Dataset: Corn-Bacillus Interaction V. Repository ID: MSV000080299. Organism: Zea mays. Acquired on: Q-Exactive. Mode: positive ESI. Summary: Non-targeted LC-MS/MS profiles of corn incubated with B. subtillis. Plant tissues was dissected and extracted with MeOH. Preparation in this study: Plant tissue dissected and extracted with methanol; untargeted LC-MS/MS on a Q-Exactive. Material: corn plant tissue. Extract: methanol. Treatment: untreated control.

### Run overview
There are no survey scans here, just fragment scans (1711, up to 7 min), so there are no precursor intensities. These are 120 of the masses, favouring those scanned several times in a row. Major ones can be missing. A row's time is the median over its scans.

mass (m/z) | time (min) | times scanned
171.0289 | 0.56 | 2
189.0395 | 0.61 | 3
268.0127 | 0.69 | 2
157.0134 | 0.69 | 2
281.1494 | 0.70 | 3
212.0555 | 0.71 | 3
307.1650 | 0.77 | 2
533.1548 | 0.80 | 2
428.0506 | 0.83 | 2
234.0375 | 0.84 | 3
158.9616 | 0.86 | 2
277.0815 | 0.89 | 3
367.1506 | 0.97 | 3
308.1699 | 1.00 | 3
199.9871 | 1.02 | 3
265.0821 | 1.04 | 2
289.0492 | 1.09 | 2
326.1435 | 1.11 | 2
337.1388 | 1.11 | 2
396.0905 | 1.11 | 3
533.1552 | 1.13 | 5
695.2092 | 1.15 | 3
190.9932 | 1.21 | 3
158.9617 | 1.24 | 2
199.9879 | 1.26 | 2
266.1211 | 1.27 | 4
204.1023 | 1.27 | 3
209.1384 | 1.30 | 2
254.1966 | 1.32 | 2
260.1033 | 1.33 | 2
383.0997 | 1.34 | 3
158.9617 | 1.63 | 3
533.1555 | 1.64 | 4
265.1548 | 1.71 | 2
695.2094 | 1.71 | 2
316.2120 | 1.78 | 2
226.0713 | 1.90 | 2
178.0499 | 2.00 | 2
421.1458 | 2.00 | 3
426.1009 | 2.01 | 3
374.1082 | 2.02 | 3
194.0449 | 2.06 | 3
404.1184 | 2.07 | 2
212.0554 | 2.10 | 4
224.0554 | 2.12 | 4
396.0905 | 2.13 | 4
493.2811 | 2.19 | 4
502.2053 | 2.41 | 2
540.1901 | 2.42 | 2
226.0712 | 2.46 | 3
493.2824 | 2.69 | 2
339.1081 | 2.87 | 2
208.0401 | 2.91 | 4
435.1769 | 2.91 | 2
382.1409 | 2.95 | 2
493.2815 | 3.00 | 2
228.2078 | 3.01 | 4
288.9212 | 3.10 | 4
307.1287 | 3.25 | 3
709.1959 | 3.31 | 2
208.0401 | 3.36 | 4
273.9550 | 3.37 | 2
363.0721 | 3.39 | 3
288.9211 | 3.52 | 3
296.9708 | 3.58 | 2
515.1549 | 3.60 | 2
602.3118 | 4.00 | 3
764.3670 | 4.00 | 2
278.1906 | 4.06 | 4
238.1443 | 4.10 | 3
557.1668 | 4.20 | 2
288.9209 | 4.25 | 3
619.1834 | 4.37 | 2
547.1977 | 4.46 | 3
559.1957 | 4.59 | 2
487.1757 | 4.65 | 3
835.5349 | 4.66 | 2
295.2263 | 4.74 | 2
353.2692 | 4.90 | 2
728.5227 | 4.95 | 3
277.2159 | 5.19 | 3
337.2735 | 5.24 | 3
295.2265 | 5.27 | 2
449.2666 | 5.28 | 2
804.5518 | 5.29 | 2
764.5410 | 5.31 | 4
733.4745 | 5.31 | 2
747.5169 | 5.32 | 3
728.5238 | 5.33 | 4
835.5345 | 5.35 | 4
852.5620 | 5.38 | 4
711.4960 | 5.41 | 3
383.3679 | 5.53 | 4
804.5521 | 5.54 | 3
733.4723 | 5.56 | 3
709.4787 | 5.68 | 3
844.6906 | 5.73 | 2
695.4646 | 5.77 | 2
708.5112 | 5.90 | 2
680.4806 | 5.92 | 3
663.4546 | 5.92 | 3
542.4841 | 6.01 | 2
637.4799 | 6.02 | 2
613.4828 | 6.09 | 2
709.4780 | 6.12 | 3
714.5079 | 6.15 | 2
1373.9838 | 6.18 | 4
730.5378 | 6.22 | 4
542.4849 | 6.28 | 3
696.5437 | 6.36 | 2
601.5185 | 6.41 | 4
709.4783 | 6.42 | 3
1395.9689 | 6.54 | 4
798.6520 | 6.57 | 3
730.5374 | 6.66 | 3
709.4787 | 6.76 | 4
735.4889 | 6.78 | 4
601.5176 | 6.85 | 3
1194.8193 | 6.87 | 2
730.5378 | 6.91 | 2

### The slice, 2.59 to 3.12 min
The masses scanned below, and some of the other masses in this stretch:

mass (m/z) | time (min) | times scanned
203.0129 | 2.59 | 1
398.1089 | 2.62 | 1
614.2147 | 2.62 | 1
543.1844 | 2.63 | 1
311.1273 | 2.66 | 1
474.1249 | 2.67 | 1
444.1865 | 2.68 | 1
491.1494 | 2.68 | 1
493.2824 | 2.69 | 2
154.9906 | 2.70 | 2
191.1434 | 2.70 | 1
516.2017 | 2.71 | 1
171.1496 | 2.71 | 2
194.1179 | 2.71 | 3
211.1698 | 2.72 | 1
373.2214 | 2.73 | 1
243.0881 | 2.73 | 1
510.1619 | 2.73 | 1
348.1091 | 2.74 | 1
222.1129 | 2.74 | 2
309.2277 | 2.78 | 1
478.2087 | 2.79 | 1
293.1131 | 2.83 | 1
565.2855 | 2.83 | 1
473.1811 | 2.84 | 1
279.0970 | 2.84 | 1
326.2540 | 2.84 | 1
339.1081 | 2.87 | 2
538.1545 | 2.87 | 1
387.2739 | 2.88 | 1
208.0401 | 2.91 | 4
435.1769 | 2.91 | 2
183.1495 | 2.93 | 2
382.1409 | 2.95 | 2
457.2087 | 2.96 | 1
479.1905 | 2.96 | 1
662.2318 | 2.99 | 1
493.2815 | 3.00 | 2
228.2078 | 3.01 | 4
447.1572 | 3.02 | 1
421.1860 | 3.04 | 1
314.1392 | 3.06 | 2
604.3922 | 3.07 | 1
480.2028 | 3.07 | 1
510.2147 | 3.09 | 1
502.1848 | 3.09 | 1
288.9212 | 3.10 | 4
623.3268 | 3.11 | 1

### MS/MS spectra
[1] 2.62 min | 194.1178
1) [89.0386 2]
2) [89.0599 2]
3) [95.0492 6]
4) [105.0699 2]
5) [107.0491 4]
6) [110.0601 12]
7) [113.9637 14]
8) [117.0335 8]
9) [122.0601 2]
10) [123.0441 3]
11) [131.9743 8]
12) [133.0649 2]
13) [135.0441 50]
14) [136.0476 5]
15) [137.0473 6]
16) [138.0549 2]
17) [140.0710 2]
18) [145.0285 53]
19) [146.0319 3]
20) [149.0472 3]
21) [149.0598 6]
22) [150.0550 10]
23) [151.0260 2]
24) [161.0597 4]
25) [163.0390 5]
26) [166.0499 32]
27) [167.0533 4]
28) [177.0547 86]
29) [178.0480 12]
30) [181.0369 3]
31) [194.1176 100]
Ion formula C11H16NO2+; adduct and structure open. This scan alone may not settle the call. Some main peaks are unassigned, so the spectrum may be mixed.

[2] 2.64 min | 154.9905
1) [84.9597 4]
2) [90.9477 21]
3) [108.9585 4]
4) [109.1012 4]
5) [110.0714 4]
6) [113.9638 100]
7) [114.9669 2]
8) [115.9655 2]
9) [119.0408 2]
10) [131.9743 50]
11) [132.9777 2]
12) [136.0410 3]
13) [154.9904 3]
Reads as inorganic or metal-containing ion. (p = 0.80)

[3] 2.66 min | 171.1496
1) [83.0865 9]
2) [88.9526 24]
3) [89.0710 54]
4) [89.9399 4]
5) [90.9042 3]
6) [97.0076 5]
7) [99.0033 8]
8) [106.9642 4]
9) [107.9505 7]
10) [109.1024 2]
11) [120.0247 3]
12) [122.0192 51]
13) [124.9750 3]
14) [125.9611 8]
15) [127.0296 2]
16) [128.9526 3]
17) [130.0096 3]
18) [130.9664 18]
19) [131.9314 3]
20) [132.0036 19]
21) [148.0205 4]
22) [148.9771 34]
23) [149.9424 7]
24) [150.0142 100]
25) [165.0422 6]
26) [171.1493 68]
Tentative composition C9H19N2O+. This spectrum alone may not be enough to confirm it. Some main peaks are unassigned, so the spectrum may be mixed.

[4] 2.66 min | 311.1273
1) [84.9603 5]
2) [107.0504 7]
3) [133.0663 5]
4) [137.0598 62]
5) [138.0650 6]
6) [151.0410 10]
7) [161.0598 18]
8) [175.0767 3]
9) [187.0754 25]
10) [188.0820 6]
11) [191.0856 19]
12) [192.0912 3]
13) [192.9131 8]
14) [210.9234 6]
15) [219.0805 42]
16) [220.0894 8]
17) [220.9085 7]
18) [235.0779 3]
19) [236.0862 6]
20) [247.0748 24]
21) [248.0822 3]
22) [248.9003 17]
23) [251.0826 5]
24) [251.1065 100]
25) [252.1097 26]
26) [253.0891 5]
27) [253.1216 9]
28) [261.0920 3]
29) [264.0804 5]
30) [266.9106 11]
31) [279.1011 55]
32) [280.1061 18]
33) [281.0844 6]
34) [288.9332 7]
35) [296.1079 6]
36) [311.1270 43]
Tentative composition C19H19O4+. This scan alone may not settle the call. (p = 0.84).
Peak assignments: 137.0598: C8H9O2+; 161.0598: C10H9O2+; 187.0754: C12H11O2+; 191.0856: C15H11+; 219.0805: C16H11O+ (C3H8O3 lost); 247.0748: C17H11O2+; 251.1065: C17H15O2+ (C2H4O2 lost); 253.1216: C17H17O2+ (C2H2O2 lost); 279.1011: C18H15O3+ (CH4O lost); 311.1270: precursor

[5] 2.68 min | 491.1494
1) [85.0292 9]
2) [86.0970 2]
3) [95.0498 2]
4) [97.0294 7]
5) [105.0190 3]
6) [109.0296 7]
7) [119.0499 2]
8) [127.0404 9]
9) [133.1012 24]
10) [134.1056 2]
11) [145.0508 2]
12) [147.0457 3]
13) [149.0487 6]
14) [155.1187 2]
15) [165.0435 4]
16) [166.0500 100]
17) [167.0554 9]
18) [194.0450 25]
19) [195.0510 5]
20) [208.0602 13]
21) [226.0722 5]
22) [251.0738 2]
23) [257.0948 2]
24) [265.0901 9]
C19H27N2O13+; most likely C19H23NO13 as [M+NH4]+. No structure assigned. (p = 0.89).
Peak assignments: 85.0292: C4H5O2+; 97.0294: C5H5O2+; 133.1012: C10H13+; 166.0500: C8H8NO3+; 194.0450: C9H8NO4+; 208.0602: C10H10NO4+; 226.0722: C10H12NO5+
Structure candidates for C19H23NO13 [M+NH4]+, most likely first: COc1ccc2c(c1)OC(OC1OC(COC(=O)CC(=O)O)C(O)C(O)C1O)C(=O)N2OC (in silico), p=0.15; other, p=0.85

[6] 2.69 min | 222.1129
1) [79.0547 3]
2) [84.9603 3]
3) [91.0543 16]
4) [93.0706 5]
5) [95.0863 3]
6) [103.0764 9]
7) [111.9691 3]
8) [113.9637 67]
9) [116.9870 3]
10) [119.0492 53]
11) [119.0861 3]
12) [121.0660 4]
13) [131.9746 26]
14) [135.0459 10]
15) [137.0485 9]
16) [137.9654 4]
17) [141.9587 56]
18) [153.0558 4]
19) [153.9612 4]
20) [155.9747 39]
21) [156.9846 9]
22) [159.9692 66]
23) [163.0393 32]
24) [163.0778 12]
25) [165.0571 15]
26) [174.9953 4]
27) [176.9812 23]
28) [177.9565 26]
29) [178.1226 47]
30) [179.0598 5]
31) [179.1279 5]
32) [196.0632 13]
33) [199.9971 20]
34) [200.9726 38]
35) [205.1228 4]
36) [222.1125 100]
Ion formula C12H16NO3+; adduct and structure open. This scan alone may not settle the call. Some main peaks are unassigned, so the spectrum may be mixed.

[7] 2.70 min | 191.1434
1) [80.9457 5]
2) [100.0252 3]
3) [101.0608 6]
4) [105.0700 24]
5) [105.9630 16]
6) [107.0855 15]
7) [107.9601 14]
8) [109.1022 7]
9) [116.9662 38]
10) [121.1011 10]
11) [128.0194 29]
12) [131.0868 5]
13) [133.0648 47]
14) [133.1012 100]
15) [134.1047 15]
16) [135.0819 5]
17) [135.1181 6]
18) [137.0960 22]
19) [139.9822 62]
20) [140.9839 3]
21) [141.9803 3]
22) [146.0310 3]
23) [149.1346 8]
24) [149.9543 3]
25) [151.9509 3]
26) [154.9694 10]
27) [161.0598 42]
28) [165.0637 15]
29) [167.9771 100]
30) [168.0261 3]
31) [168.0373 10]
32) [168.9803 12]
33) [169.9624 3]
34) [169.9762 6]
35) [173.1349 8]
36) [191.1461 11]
Ion formula C13H19O+; adduct and structure open. Some main peaks are unassigned, so the spectrum may be mixed.

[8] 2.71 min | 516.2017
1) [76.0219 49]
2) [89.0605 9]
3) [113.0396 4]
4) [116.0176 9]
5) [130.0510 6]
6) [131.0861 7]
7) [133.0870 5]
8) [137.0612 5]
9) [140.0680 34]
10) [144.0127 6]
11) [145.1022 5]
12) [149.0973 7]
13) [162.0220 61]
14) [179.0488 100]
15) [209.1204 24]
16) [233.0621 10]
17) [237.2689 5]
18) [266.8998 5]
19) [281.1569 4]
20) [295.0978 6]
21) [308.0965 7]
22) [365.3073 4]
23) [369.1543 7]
C22H34N3O9S+; most likely C22H33N3O9S as [M+H]+. No structure assigned. (p = 0.87).
Peak assignments: 76.0219: C2H6NS+; 89.0605: C4H9O2+; 113.0396: C9H5+; 131.0861: C10H11+; 145.1022: C11H13+; 162.0220: C5H8NO3S+; 209.1204: C9H21O3S+; 281.1569: C16H25O2S+; 295.0978: C10H19N2O6S+; 369.1543: C18H25O8+
Structure candidates for C22H33N3O9S [M+H]+, most likely first: CCC=CCC1C(=O)CC(SCC(NC(=O)CCC(N)C(=O)O)C(=O)NCC(=O)O)C1CC(=O)O (in silico), p=0.06; CCC=CC(SCC(NC(=O)CCC(N)C(=O)O)C(=O)NCC(=O)O)C1C(=O)CCC1CC(=O)O (in silico), p=0.04; other, p=0.90

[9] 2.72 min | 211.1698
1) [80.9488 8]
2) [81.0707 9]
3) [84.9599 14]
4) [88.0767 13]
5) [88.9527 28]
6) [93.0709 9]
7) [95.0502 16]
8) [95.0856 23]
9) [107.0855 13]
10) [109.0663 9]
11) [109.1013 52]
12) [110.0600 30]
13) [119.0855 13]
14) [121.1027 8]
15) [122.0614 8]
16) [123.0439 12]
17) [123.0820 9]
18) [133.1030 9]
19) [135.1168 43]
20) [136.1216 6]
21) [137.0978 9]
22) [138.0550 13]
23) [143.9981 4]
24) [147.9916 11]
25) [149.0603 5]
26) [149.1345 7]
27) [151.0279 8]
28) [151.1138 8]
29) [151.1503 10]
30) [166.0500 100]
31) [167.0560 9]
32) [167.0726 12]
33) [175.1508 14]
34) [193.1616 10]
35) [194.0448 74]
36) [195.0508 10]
Ion formula C13H23O2+; adduct and structure open. This scan alone may not settle the call. Some main peaks are unassigned, so the spectrum may be mixed.

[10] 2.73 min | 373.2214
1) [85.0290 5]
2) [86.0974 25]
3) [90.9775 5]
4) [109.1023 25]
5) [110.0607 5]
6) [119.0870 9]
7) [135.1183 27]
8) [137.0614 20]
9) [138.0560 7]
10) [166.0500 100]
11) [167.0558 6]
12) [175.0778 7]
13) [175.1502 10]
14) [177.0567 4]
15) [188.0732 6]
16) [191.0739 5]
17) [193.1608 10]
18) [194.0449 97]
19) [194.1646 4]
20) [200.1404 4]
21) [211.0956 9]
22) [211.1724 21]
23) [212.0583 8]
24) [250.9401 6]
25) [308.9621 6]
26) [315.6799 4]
By mass alone: 110.0607 C6H8NO+, 86.0974 C5H12N+. Often a marker: 86.0974 (leucine or isoleucine immonium); isomers are possible. No formula scored well. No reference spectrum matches.

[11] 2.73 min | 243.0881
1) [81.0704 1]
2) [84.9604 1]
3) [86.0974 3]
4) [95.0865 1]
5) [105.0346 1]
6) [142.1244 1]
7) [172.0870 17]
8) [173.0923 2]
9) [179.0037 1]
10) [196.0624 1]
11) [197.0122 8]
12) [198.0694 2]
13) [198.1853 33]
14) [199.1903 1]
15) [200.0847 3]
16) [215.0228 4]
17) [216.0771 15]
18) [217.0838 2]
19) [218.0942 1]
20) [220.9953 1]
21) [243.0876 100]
[M+H]+ of C12H10N4O2, probably lumichrome, Cc1cc2nc3[nH]c(=O)[nH]c(=O)c3nc2cc1C.

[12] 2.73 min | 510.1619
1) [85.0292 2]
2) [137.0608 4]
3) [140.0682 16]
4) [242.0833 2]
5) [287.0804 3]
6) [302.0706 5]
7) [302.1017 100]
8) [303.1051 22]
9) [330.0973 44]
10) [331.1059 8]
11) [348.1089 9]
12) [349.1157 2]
C23H28NO12+; most likely C23H27NO12 as [M+H]+. No structure assigned. This scan alone may not settle the call. (p = 0.82).
Peak assignments: 302.0706: C8H16NO11+; 302.1017: C16H16NO5+; 330.0973: C17H16NO6+; 348.1089: C17H18NO7+

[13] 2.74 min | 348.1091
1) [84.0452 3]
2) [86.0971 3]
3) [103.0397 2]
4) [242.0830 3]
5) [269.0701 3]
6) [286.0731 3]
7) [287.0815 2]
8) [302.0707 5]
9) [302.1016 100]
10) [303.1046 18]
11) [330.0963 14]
Ion formula C17H18NO7+; adduct and structure open. This scan alone may not settle the call. (p = 0.93).
Peak assignments: 302.1016: C16H16NO5+ (CH2O2 lost); 330.0963: C17H16NO6+ (H2O lost)

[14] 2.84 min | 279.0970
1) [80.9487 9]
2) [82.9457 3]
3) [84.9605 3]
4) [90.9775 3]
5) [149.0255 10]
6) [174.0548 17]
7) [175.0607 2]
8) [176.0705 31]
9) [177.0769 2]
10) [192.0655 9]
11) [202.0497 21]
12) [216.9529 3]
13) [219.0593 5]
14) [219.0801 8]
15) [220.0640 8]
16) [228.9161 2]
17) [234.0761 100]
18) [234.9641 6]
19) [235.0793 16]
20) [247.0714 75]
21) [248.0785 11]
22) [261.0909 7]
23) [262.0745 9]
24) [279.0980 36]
Ion formula C13H15N2O5+; adduct and structure open. (p = 0.95).
Peak assignments: 174.0548: C10H8NO2+; 176.0705: C10H10NO2+; 192.0655: C10H10NO3+ (C3H5NO2 lost); 202.0497: C11H8NO3+ (C2H7NO2 lost); 234.0761: C12H12NO4+ (CH3NO lost); 247.0714: C12H11N2O4+ (CH4O lost); 248.0785: C12H12N2O4+•; 279.0980: precursor

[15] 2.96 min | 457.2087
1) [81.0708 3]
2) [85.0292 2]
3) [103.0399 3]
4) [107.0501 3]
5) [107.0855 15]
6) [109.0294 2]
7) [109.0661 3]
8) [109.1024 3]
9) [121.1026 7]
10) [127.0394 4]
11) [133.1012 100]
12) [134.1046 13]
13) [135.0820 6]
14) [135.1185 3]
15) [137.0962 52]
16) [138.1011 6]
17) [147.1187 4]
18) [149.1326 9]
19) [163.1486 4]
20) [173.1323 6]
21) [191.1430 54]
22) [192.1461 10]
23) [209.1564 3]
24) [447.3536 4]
C22H33O10+; most likely C22H32O10 as [M+H]+. No structure assigned. (p = 0.96).
Peak assignments: 107.0855: C8H11+; 127.0394: C6H7O3+; 133.1012: C10H13+; 137.0962: C9H13O+; 149.1326: C11H17+; 163.1486: C12H19+; 173.1323: C13H17+; 191.1430: C13H19O+
Structure candidates for C22H32O10 [M+H]+, most likely first: CC1=CC(=O)CC(C)(C)C1C=CC(C)OC1OC(COC(=O)CC(=O)O)C(O)C(O)C1O (in silico), p=0.21; other, p=0.79

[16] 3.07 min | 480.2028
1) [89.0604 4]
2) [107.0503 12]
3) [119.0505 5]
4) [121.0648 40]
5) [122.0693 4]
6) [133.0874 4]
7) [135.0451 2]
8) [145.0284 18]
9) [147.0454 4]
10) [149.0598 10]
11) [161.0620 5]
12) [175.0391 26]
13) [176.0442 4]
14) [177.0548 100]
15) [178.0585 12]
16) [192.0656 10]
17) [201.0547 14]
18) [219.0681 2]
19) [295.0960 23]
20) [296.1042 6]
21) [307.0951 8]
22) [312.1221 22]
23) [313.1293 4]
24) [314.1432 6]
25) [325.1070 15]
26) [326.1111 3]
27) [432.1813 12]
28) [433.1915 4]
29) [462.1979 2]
C27H30NO7+; most likely C27H29NO7 as [M+H]+. No structure assigned. (p = 0.91).
Peak assignments: 121.0648: C8H9O+; 145.0284: C9H5O2+; 149.0598: C9H9O2+; 175.0391: C10H7O3+; 177.0548: C10H9O3+; 192.0656: C10H10NO3+; 201.0547: C12H9O3+; 295.0960: C18H15O4+; 307.0951: C19H15O4+; 312.1221: C18H18NO4+; 313.1293: C15H21O7+; 325.1070: C19H17O5+; 432.1813: C26H26NO5+ (CH4O2 lost)
Structure candidates for C27H29NO7 [M+H]+, most likely first: COc1cc(C=CC(=O)NCCc2ccc(O)cc2)ccc1OC(CO)C(O)c1ccc(O)cc1 (in silico), p=0.16; other, p=0.84

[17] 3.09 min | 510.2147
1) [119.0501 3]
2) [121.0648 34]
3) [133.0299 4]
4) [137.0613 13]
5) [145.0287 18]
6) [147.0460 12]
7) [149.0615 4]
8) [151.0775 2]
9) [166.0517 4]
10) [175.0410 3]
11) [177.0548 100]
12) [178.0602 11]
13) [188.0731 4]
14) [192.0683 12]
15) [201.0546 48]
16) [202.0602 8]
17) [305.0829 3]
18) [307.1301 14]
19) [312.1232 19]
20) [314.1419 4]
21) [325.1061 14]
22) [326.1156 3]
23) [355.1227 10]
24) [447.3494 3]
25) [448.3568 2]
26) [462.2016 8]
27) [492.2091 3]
[M+H]+ of C28H31NO8, probably Erythro-canabisine H, COc1cc(C(O)C(CO)Oc2ccc(C=CC(=O)NCCc3ccc(O)cc3)cc2OC)ccc1O. (p = 0.74). Class: Lignan glycosides.
Peak assignments: 121.0648: C8H9O+ from *CCc1ccc(O)cc1; 145.0287: C9H5O2+; 177.0548: C10H9O3+ feruloyl acylium; 201.0546: C12H9O3+; 312.1232: C18H18NO4+ from *Oc1ccc(C=CC(=O)NCCc2ccc(O)cc2)cc1OC; 325.1061: C19H17O5+
Structure candidates for C28H31NO8 [M+H]+, most likely first: Erythro-canabisine H, COc1cc(C(O)C(CO)Oc2ccc(C=CC(=O)NCCc3ccc(O)cc3)cc2OC)ccc1O, p=0.74; other, p=0.26

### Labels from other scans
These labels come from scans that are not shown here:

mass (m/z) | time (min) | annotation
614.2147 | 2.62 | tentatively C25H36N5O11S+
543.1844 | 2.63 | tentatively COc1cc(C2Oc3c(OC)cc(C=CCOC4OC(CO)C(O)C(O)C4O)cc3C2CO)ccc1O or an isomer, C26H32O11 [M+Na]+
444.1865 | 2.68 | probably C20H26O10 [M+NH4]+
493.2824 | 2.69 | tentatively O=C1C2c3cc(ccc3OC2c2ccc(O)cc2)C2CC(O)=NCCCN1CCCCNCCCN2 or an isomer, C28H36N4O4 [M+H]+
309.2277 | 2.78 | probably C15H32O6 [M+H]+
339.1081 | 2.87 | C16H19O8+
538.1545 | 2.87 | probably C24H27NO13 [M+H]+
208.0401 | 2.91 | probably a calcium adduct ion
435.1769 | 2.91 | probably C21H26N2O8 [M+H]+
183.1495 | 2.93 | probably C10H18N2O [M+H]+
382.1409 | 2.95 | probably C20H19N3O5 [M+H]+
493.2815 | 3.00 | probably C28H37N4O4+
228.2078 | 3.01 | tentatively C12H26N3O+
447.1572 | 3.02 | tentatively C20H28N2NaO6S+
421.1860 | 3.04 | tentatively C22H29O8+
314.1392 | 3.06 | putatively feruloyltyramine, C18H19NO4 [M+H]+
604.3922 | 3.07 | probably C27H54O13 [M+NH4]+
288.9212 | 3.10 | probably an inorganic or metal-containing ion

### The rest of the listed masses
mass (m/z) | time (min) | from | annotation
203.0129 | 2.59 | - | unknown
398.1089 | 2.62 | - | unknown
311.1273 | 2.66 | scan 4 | tentatively C19H19O4+
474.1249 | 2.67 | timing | probably [M+H]+ of the molecule that gives 491.1494 (C19H23NO13)
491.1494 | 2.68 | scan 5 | probably C19H23NO13 [M+NH4]+
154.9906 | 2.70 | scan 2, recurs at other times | probably an inorganic or metal-containing ion (perhaps background, or a peak's tail)
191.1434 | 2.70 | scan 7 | probably C13H19O+ (the spectrum may be mixed)
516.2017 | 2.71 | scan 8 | probably C22H33N3O9S [M+H]+
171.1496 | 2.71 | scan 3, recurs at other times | tentatively C9H19N2O+ (the spectrum may be mixed) (perhaps background, or a peak's tail)
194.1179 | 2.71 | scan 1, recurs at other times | probably C11H16NO2+ (the spectrum may be mixed) (perhaps background, or a peak's tail)
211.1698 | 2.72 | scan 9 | probably C13H23O2+ (the spectrum may be mixed)
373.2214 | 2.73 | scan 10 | unknown
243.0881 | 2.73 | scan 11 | likely lumichrome, C12H10N4O2 [M+H]+
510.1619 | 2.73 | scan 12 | probably C23H27NO12 [M+H]+
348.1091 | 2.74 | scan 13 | probably C17H18NO7+
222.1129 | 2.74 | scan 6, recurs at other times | probably C12H16NO3+ (the spectrum may be mixed) (perhaps background, or a peak's tail)
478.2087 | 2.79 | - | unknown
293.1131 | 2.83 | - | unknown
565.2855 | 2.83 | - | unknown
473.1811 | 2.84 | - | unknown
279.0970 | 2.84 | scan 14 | C13H15N2O5+
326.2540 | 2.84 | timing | probably [M+NH4]+ of the molecule that gives 309.2277 (C15H32O6)
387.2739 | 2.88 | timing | probably [2M+Na]+ of the molecule that gives 183.1495 (C10H18N2O)
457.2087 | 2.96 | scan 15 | probably C22H32O10 [M+H]+
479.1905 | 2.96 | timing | probably [M+Na]+ of the molecule that gives 457.2087 (C22H32O10)
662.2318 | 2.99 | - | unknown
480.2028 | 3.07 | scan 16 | probably C27H29NO7 [M+H]+
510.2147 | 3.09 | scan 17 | likely Erythro-canabisine H, C28H31NO8 [M+H]+
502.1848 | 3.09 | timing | probably [M+Na]+ of the molecule that gives 480.2028 (C27H29NO7)
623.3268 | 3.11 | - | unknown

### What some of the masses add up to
- At 2.68 min, 2 masses probably come from one molecule, C19H23NO13: 491.1494 [M+NH4]+ and 474.1249 [M+H]+.
- At 2.78 min, 2 masses probably come from one molecule, C15H32O6: 309.2277 [M+H]+ and 326.2540 [M+NH4]+.
- At 2.93 min, 2 masses probably come from one molecule, C10H18N2O: 183.1495 [M+H]+ and 387.2739 [2M+Na]+.
- At 2.96 min, 2 masses probably come from one molecule, C22H32O10: 457.2087 [M+H]+ and 479.1905 [M+Na]+.
- At 3.07 min, 2 masses probably come from one molecule, C27H29NO7: 480.2028 [M+H]+ and 502.1848 [M+Na]+.